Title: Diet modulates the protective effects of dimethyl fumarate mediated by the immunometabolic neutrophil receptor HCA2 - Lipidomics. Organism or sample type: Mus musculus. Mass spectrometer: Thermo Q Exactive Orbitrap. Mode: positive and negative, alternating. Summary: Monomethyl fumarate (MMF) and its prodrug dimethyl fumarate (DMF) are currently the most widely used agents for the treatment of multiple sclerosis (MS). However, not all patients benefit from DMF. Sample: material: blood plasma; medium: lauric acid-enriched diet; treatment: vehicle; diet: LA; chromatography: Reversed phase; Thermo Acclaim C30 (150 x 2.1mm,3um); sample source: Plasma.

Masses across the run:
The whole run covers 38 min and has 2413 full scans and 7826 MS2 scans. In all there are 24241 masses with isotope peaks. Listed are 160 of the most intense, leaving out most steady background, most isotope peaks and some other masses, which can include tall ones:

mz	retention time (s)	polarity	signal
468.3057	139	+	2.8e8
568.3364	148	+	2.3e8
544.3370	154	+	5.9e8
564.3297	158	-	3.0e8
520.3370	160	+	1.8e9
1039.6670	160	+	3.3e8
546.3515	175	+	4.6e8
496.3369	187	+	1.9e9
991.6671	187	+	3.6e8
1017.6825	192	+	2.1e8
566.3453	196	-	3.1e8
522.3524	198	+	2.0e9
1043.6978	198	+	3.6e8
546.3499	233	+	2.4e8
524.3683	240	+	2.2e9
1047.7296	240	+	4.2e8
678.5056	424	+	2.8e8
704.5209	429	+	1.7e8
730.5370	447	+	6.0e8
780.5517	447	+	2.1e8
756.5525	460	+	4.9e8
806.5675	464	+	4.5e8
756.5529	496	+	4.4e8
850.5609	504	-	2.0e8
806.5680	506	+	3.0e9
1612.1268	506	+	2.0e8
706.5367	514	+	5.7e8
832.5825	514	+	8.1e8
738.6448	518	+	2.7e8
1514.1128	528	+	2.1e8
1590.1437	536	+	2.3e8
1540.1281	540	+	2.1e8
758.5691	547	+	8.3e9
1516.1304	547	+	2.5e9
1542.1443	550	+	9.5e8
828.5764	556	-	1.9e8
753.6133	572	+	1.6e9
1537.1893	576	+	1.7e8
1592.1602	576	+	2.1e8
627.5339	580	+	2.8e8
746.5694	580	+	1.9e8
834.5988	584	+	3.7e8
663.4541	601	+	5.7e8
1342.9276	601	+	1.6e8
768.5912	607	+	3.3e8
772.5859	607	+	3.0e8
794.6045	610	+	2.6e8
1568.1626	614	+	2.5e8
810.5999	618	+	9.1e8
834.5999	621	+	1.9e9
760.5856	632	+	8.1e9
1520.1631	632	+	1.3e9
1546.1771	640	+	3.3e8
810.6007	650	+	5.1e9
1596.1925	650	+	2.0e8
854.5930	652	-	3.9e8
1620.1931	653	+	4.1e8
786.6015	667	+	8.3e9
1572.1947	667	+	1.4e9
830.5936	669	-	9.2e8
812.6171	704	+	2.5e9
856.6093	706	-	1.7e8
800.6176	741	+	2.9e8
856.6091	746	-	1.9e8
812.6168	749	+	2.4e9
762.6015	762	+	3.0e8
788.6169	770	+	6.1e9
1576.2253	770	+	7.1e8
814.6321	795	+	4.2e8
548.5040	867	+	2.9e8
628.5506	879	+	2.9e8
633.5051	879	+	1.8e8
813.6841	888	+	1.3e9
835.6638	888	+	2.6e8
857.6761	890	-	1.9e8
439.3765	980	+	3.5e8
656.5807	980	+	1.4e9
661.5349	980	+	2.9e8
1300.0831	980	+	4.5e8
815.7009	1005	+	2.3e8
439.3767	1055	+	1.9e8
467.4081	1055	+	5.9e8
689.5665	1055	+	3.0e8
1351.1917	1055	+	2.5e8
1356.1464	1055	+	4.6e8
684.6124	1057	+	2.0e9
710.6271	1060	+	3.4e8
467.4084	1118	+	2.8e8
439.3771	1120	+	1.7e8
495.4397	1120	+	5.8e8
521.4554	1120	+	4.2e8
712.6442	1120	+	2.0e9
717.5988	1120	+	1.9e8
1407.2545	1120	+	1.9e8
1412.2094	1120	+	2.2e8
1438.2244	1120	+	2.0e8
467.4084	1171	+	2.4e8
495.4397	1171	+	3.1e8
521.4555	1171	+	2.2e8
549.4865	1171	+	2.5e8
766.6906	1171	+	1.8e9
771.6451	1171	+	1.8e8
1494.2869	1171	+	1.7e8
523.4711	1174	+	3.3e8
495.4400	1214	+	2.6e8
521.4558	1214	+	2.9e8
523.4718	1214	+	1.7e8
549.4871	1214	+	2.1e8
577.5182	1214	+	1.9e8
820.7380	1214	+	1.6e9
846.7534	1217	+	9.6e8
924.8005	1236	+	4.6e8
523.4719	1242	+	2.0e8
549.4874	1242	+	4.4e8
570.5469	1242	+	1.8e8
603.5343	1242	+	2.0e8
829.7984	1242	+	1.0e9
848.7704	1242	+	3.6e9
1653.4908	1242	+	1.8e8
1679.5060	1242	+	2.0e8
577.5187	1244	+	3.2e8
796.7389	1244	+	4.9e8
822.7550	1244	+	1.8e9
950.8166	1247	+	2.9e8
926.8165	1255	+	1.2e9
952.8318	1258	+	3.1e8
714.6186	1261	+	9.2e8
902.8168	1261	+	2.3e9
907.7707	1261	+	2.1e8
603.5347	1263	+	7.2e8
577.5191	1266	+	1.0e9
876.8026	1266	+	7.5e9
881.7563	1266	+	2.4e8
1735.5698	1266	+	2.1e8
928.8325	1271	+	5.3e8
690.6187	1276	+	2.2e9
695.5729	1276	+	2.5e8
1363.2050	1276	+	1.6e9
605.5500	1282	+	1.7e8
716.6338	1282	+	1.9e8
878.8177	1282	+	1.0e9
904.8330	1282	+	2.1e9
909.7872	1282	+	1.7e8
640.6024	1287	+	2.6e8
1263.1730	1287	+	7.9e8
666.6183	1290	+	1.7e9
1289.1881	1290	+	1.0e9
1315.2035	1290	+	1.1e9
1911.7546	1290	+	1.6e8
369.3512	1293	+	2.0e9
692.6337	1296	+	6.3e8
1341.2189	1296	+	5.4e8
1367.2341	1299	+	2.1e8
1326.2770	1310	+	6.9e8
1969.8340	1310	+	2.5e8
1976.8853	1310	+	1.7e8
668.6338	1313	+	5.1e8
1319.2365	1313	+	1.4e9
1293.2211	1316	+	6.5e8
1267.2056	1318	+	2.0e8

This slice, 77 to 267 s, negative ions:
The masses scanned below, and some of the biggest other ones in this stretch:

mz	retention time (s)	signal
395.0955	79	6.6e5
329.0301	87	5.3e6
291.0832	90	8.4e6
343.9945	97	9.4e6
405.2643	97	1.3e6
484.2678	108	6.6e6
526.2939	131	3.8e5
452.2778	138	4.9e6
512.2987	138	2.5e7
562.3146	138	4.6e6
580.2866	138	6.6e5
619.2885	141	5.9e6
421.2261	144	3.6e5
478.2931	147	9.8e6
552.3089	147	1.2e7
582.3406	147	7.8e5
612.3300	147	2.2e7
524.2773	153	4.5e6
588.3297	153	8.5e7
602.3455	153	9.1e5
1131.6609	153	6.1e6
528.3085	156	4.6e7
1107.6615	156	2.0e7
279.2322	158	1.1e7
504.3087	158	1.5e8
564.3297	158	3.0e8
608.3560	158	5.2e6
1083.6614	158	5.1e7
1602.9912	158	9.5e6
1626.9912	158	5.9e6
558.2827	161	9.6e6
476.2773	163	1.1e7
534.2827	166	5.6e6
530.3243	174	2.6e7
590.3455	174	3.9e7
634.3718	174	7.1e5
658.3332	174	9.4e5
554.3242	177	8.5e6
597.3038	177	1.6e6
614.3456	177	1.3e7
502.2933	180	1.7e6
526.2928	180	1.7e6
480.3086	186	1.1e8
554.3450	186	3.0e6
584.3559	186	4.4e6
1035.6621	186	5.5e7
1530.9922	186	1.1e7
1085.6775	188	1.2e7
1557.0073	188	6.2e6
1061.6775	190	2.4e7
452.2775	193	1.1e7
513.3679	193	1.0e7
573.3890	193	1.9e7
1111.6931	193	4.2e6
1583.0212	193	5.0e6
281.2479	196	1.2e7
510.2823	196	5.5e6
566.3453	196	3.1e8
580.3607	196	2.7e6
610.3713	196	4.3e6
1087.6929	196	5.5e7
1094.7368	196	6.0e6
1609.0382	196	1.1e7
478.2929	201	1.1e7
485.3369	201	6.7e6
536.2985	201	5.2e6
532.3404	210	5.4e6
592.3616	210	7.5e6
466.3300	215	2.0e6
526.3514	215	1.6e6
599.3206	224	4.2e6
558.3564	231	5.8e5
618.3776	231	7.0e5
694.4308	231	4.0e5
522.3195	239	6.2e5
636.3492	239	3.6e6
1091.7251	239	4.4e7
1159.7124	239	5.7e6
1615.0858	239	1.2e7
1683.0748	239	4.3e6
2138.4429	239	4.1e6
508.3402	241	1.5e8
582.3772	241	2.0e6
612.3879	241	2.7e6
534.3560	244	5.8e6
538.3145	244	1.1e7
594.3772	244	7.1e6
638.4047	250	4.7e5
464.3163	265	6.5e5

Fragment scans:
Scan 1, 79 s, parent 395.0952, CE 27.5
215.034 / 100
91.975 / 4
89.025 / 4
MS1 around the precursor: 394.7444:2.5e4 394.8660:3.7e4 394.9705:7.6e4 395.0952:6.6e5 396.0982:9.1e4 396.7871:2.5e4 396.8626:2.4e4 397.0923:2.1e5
Precursor loses C6H12O6 to 215.034. Ranked ion formulas (unconfirmed): C12H24ClO12-, score 0.24.

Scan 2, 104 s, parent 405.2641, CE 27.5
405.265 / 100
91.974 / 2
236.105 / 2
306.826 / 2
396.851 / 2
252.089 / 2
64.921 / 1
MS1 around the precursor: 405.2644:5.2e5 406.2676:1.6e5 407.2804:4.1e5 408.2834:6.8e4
Tentative composition C24H37O5-.

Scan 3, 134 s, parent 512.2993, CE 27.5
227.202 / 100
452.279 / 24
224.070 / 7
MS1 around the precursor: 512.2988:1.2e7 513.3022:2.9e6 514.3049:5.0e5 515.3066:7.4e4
A weak lead: LPC 14:0, C22H46NO7P, [M+HCOO]-.
Fragment ions:
  452.279 = C21H43NO7P- (loss of C2H4O2)
  227.202 = C14H27O2-
  224.070 = C7H15NO5P-

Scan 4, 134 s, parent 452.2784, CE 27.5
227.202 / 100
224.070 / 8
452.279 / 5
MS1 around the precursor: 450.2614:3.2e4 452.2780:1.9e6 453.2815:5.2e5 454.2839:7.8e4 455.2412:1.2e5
Comes out with scan 3, whose fragments include this mass, so it may be a piece formed before the scan. From this scan alone: C21H43NO7P-; most likely C21H44NO7P as [M-H]-. No structure assigned.
Fragment ions:
  452.279 = precursor
  227.202 = C14H27O2-
  224.070 = C7H15NO5P-

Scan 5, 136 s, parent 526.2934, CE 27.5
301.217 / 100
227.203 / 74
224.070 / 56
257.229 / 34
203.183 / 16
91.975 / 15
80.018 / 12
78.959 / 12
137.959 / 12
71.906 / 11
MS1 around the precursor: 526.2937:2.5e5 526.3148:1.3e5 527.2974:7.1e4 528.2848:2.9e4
Ion formula C27H45NO7P-; adduct and structure open. Class: Glycerophospholipids. A better scan would help confirm this.
Fragment ions:
  301.217 = C20H29O2-
  257.229 = C19H29-
  227.203 = C14H27O2-
  224.070 = C7H15NO5P-
  203.183 = C15H23-
  137.959 = CHNO5P-
  78.959 = O3P-

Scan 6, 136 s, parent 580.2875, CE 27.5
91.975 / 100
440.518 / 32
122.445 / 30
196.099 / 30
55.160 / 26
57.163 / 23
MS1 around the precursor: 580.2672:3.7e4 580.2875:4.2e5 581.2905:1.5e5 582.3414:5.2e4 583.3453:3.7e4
Appears at about the same time as scan 3, and together they fit one molecule, C22H46NO7P, as [M+HCOO]- there and [M+HCOO+HCOONa]- here. The ion is then C24H48NNaO11P-.
Fragment ions:
  196.099 = C10H14NO3-

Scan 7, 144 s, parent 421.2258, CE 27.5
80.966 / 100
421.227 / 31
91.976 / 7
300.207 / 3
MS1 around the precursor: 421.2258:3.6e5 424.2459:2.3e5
Tentatively Docusate, CCCCC(CC)COC(=O)CC(C(=O)OCC(CC)CCCC)S(=O)(=O)O or a related isomer (C20H38O7S, [M-H]-). Class: Fatty Acyls.
Possible structures for C20H38O7S [M-H]- (probability):
  Docusate, CCCCC(CC)COC(=O)CC(C(=O)OCC(CC)CCCC)S(=O)(=O)O: 0.48
  none of these: 0.52
Fragment ions:
  421.227 = precursor
  80.966 = HO3S-

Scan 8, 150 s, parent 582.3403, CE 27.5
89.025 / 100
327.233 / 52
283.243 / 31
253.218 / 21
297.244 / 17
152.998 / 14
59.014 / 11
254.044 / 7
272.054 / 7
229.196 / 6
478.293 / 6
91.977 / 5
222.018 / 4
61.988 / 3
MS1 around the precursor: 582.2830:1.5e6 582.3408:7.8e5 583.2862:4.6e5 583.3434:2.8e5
Tentative composition C27H53NO10P-. This ion alone may not settle the call. The spectrum may be mixed.
Fragment ions:
  478.293 = C23H45NO7P-
  327.233 = C15H36O5P-
  297.244 = C18H33O3-
  283.243 = C21H31-
  272.054 = C7H15NO8P-
  254.044 = C7H13NO7P-
  253.218 = C16H29O2-
  229.196 = C17H25-
  152.998 = C3H6O5P-
  89.025 = C3H5O3-
  59.014 = C2H3O2-

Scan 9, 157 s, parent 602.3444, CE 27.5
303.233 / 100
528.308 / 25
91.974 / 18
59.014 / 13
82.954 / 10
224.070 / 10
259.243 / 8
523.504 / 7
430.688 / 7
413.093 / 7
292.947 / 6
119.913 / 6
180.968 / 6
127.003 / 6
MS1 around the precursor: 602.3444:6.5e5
Likely the lipid LPC 20:4 (C28H50NO7P, [M+CH3COO]-).
Fragment ions:
  528.308 = C27H47NO7P- (loss of C3H6O2)
  303.233 = C20H31O2-
  259.243 = C19H31-
  224.070 = C7H15NO5P-
  127.003 = C5H3O4-
  59.014 = C2H3O2-

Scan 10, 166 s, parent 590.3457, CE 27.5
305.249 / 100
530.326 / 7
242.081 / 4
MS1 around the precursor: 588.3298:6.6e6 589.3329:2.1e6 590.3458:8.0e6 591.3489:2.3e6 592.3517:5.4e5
Level 3: LPC 20:3 | C28H52NO7P | [M+HCOO]-.
Fragment ions:
  530.326 = C27H49NO7P- (loss of C2H4O2)
  305.249 = C20H33O2-

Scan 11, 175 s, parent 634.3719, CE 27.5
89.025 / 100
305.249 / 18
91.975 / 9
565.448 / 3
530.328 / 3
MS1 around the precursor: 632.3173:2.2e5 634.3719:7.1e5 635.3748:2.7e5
Small ions: 89.025 C3H5O3-. Possible markers: 89.025 (lactate). Ranked ion formulas (unconfirmed): C31H57NO10P-, score 0.48.

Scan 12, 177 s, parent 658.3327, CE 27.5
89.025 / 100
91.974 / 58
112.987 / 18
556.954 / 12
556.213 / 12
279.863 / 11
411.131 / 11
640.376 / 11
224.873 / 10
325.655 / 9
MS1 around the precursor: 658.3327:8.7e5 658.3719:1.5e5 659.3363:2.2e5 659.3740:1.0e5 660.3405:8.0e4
Elutes with scan 10, and the two masses fit one molecule, C28H52NO7P, as [M+HCOO]- there and [M+HCOO+HCOONa]- here. That would make the ion C30H54NNaO11P-.
Fragment ions:
  112.987 = C2H2NaO4-
  89.025 = C3H5O3-

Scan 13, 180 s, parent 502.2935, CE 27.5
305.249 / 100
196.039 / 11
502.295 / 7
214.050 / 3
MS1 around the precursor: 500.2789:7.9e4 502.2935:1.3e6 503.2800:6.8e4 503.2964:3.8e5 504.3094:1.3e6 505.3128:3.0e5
Fragments are those of a lysophosphatidylethanolamine. Mass fits LPE 20:3, C25H46NO7P, as [M-H]-.
Fragment ions:
  502.295 = precursor
  305.249 = C20H33O2-
  196.039 = C5H11NO5P-

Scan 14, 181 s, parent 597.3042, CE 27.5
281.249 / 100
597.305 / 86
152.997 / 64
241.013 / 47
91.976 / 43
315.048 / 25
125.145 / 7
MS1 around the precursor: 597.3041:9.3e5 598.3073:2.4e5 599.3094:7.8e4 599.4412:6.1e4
Level 3: LPI 18:1 | C27H51O12P | [M-H]-. Double-bond position and branching are not determined.
Fragment ions:
  597.305 = precursor
  281.249 = C18H33O2-
  152.997 = C3H6O5P-

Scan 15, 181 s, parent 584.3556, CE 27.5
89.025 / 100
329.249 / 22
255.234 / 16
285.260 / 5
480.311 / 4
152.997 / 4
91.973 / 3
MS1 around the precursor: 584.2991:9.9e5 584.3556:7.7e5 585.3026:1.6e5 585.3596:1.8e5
Ion formula C27H55NO10P-; adduct and structure open. This ion alone may not settle the call.
Fragment ions:
  480.311 = C23H47NO7P-
  285.260 = C21H33-
  255.234 = C16H31O2-
  152.997 = C3H6O5P-
  89.025 = C3H5O3-

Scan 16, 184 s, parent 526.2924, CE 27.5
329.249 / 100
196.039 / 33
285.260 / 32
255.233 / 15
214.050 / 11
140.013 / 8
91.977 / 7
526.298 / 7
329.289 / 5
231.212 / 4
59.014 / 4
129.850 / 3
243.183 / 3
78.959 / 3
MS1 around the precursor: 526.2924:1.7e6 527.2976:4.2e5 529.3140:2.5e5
lysophosphatidylethanolamine; LPE 22:5; C27H46NO7P; [M-H]-.
Fragment ions:
  526.298 = precursor
  329.289 = C23H37O-
  329.249 = C22H33O2-
  285.260 = C21H33-
  255.233 = C16H31O2-
  196.039 = C5H11NO5P-
  140.013 = C2H7NO4P-

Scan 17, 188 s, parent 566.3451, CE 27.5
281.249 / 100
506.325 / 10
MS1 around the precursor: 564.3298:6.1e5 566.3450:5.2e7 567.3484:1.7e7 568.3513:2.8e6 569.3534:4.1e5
C27H53NO9P-; most likely C26H52NO7P as [M+HCOO]-. No structure assigned. Class: Glycerophospholipids.
Fragment ions:
  506.325 = C25H49NO7P- (loss of C2H4O2)
  281.249 = C18H33O2-

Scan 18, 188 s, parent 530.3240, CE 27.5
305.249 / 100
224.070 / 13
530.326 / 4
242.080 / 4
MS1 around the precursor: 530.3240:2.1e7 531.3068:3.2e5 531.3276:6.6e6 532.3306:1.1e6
Ion formula C27H49NO7P-; adduct and structure open. Class: Glycerophospholipids.
Fragment ions:
  530.326 = precursor
  305.249 = C20H33O2-
  224.070 = C7H15NO5P-

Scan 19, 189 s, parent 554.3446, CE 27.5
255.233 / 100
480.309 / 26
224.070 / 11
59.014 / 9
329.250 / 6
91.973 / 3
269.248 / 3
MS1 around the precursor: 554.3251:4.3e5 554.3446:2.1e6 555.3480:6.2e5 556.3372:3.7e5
Likely the lipid LPC 16:0 (C24H50NO7P, [M+CH3COO]-).
Fragment ions:
  480.309 = C23H47NO7P- (loss of C3H6O2)
  255.233 = C16H31O2-
  224.070 = C7H15NO5P-
  59.014 = C2H3O2-

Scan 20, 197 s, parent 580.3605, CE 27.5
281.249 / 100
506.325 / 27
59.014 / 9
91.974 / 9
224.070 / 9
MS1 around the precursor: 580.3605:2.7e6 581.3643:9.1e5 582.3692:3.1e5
A weak lead: LPC 18:1, C26H52NO7P, [M+CH3COO]-.
Fragment ions:
  506.325 = C25H49NO7P- (loss of C3H6O2)
  281.249 = C18H33O2-
  224.070 = C7H15NO5P-
  59.014 = C2H3O2-

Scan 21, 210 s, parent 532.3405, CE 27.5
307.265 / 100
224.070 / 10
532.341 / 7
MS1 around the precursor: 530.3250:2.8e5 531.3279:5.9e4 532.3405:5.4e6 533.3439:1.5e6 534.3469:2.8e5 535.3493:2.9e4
Ion formula C27H51NO7P-; adduct and structure open. This ion alone may not settle the call.
Fragment ions:
  532.341 = precursor
  307.265 = C20H35O2-
  224.070 = C7H15NO5P-

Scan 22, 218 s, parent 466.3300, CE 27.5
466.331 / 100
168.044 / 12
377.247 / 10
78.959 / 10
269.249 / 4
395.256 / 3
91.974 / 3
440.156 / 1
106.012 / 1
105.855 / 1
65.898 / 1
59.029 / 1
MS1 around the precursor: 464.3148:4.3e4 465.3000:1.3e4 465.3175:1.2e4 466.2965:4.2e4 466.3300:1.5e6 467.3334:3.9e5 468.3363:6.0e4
C23H49NO6P-; most likely C23H50NO6P as [M-H]-. No structure assigned.
Fragment ions:
  466.331 = precursor
  395.256 = C19H40O6P- (loss of C4H9N)
  377.247 = C19H38O5P- (loss of C4H11NO)
  269.249 = C17H33O2-
  168.044 = C4H11NO4P-
  78.959 = O3P-

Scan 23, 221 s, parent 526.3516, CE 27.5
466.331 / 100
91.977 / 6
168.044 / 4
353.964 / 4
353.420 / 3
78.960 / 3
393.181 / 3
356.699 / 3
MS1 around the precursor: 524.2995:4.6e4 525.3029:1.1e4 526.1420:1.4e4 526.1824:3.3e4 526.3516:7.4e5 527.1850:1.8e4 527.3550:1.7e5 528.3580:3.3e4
C25H53NO8P-; most likely C23H50NO6P as [M+CH3COO]-. No structure assigned. This ion alone may not settle the call.
Fragment ions:
  466.331 = C23H49NO6P- (loss of C2H4O2)

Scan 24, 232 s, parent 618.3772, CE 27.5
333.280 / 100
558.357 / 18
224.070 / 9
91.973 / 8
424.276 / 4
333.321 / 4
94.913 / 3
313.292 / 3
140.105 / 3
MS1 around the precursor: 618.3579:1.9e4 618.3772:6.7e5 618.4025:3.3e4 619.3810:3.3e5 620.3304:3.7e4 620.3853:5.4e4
lysophosphatidylcholine; LPC 22:3; C30H56NO7P; [M+HCOO]-. The chain is known only by its carbons and double bonds.
Fragment ions:
  558.357 = C29H53NO7P- (loss of C2H4O2)
  333.280 = C22H37O2-
  224.070 = C7H15NO5P-

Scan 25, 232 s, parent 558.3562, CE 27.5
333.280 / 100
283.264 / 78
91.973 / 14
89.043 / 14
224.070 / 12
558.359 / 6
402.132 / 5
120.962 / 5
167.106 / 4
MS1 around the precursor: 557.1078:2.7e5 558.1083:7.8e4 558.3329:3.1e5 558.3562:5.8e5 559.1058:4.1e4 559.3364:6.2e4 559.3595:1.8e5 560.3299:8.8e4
Appears at about the same time as scan 24, whose fragments include this mass, so it may be a piece broken off in the ion source. From this scan alone: Ion formula C29H53NO7P-; adduct and structure open. This ion alone may not settle the call.
Fragment ions:
  558.359 = precursor
  333.280 = C22H37O2-
  283.264 = C18H35O2-
  224.070 = C7H15NO5P-

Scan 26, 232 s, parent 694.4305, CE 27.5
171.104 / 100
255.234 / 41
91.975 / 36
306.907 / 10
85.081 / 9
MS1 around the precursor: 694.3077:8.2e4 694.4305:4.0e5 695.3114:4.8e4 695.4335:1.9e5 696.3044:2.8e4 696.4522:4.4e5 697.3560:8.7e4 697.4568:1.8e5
A weak lead: PC 25:1;O, C33H64NO9P, [M+HCOO]-.
Fragment ions:
  255.234 = C16H31O2-
  171.104 = C9H15O3-

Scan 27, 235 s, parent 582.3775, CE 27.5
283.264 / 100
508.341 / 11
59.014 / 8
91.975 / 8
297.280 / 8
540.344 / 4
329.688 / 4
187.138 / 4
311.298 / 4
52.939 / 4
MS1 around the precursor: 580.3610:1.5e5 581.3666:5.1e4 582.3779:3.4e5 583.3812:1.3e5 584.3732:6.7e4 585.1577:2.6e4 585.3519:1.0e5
Likely the lipid LPC 18:0 (C26H54NO7P, [M+CH3COO]-).
Fragment ions:
  508.341 = C25H51NO7P- (loss of C3H6O2)
  311.298 = C20H39O2-
  297.280 = C19H37O2-
  283.264 = C18H35O2-
  59.014 = C2H3O2-

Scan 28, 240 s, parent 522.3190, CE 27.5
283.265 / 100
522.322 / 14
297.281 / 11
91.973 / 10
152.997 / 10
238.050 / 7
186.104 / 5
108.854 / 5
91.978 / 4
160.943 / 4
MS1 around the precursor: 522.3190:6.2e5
C25H49NO8P-; most likely C25H50NO8P as [M-H]-. No structure assigned. Class: Glycerophospholipids.
Possible structures for C25H50NO8P [M-H]- (probability):
  CCCCCCCCCCCCCCCCCC(=O)OCC(O)COP(=O)(O)OCCNC(C)=O: 0.49
  none of these: 0.51
Fragment ions:
  522.322 = precursor
  297.281 = C19H37O2-
  283.265 = C18H35O2-
  152.997 = C3H6O5P-

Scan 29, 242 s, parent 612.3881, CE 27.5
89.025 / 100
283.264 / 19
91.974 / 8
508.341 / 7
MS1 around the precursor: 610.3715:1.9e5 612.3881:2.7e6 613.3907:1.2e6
Ion formula C29H59NO10P-; adduct and structure open. This ion alone may not settle the call.
Fragment ions:
  508.341 = C25H51NO7P-
  283.264 = C18H35O2-
  89.025 = C3H5O3-

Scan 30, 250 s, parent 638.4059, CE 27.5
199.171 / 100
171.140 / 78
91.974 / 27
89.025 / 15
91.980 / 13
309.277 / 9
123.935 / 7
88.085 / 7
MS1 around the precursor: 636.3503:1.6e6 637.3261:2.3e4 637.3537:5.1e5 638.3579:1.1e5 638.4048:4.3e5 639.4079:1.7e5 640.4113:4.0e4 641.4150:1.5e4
Tentative composition C31H61NO10P-.
Fragment ions:
  199.171 = C12H23O2-
  171.140 = C10H19O2-
  89.025 = C3H5O3-

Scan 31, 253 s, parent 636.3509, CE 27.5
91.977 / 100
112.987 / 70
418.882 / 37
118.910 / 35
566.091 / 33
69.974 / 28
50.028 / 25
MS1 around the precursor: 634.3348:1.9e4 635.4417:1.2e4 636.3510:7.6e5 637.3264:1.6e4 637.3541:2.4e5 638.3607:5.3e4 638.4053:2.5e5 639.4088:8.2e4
This mass peaks at the same time as that of scan 27, and together they fit one molecule, C26H54NO7P, as [M+CH3COO]- there and [M+CF3COO]- here. So this ion is probably C28H54F3NO9P-.

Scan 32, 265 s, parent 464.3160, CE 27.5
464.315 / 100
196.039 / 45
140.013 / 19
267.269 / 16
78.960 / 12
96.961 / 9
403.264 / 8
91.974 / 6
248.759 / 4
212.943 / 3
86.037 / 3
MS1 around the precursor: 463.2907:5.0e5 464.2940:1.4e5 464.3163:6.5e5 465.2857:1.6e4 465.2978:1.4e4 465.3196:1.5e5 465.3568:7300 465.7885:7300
Ion formula C23H47NO6P-; adduct and structure open. Class: Glycerophospholipids.
Fragment ions:
  464.315 = precursor
  403.264 = C21H40O5P- (loss of C2H7NO)
  267.269 = C18H35O-
  196.039 = C5H11NO5P-
  140.013 = C2H7NO4P-
  78.960 = O3P-

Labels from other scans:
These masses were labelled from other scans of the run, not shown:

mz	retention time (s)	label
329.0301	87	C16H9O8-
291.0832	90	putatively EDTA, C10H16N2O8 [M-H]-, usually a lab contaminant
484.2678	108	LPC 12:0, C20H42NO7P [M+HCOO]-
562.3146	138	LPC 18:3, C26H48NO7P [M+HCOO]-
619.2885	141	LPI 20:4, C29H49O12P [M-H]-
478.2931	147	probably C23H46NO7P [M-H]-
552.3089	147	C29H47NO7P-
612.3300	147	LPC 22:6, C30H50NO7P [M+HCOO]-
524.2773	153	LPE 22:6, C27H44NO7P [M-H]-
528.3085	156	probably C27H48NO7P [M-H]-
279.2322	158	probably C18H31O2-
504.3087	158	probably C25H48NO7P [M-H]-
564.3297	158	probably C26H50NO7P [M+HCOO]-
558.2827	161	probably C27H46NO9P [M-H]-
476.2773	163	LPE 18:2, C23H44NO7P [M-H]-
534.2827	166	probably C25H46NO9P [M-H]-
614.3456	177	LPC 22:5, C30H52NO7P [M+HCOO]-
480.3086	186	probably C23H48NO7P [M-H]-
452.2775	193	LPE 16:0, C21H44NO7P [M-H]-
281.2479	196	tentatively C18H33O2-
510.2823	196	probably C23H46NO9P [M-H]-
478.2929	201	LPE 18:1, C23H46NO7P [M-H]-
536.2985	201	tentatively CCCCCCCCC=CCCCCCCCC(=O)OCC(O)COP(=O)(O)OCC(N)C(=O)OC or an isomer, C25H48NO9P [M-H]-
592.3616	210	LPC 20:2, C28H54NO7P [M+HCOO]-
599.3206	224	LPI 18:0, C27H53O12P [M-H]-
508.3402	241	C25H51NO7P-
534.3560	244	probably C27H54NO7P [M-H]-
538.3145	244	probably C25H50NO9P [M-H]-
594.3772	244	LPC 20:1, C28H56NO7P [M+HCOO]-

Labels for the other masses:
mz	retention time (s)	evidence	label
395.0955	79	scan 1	unknown
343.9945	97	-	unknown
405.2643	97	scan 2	tentatively C24H37O5-
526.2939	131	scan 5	probably C27H45NO7P-
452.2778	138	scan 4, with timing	C21H43NO7P-, probably an in-source fragment of the molecule that gives 512.2987 (tentatively LPC 14:0)
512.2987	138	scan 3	tentatively LPC 14:0, C22H46NO7P [M+HCOO]-
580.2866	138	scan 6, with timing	probably [M+HCOO+HCOONa]- of the molecule that gives 512.2987 (tentatively LPC 14:0)
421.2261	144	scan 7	tentatively Docusate or an isomer, C20H38O7S [M-H]-, usually a lab contaminant
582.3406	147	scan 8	tentatively C27H53NO10P- (the spectrum may be mixed)
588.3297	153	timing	probably [M+HCOO]- of the molecule that gives 602.3455 (likely LPC 20:4)
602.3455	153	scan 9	likely LPC 20:4, C28H50NO7P [M+CH3COO]-
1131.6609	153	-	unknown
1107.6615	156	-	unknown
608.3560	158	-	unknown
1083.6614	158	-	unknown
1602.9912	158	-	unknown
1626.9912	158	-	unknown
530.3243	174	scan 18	C27H49NO7P-
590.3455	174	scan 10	LPC 20:3, C28H52NO7P [M+HCOO]-
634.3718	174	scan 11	unknown
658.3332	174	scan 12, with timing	probably [M+HCOO+HCOONa]- of the molecule that gives 590.3455 (LPC 20:3)
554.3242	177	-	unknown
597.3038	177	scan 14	LPI 18:1, C27H51O12P [M-H]-
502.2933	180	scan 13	LPE 20:3, C25H46NO7P [M-H]-
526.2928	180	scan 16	LPE 22:5, C27H46NO7P [M-H]-
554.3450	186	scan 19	likely LPC 16:0, C24H50NO7P [M+CH3COO]-
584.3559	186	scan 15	probably C27H55NO10P-
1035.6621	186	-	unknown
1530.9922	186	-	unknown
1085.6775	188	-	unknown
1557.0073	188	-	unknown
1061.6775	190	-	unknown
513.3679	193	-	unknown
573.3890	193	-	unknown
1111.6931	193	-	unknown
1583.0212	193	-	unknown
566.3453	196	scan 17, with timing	probably [M+HCOO]- of the molecule that gives 580.3607 (tentatively LPC 18:1)
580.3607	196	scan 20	tentatively LPC 18:1, C26H52NO7P [M+CH3COO]-
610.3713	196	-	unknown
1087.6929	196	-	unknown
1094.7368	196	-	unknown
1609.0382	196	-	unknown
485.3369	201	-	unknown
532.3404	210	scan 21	probably C27H51NO7P-
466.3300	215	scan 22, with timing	probably [M-H]- of the molecule that gives 526.3514 (C23H50NO6P)
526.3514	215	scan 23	probably C23H50NO6P [M+CH3COO]-
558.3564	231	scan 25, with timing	C29H53NO7P-, probably an in-source fragment of the molecule that gives 618.3776 (LPC 22:3)
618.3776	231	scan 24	LPC 22:3, C30H56NO7P [M+HCOO]-
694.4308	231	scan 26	tentatively PC 25:1;O, C33H64NO9P [M+HCOO]-
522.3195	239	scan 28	probably C25H50NO8P [M-H]-
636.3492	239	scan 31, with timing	probably [M+CF3COO]- of the molecule that gives 582.3772 (likely LPC 18:0)
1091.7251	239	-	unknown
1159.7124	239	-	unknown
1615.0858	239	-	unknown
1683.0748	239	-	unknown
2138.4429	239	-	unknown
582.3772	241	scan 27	likely LPC 18:0, C26H54NO7P [M+CH3COO]-
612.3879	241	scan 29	probably C29H59NO10P-
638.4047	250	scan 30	tentatively C31H61NO10P-
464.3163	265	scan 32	C23H47NO6P-

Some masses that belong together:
- At 138 s, 3 masses probably come from one molecule, tentatively LPC 14:0 (C22H46NO7P): 512.2987 [M+HCOO]-, 580.2866 [M+HCOO+HCOONa]- and 452.2778 fragment.
- At 153 s, 2 masses probably come from one molecule, likely LPC 20:4 (C28H50NO7P): 602.3455 [M+CH3COO]- and 588.3297 [M+HCOO]-.
- At 174 s, 2 masses probably come from one molecule, LPC 20:3 (C28H52NO7P): 590.3455 [M+HCOO]- and 658.3332 [M+HCOO+HCOONa]-.
- At 196 s, 2 masses probably come from one molecule, tentatively LPC 18:1 (C26H52NO7P): 580.3607 [M+CH3COO]- and 566.3453 [M+HCOO]-.
- At 215 s, 2 masses probably come from one molecule, C23H50NO6P: 526.3514 [M+CH3COO]- and 466.3300 [M-H]-.
- At 231 s, 2 masses probably come from one molecule, LPC 22:3 (C30H56NO7P): 618.3776 [M+HCOO]- and 558.3564 fragment.
- At 241 s, 2 masses probably come from one molecule, likely LPC 18:0 (C26H54NO7P): 582.3772 [M+CH3COO]- and 636.3492 [M+CF3COO]-.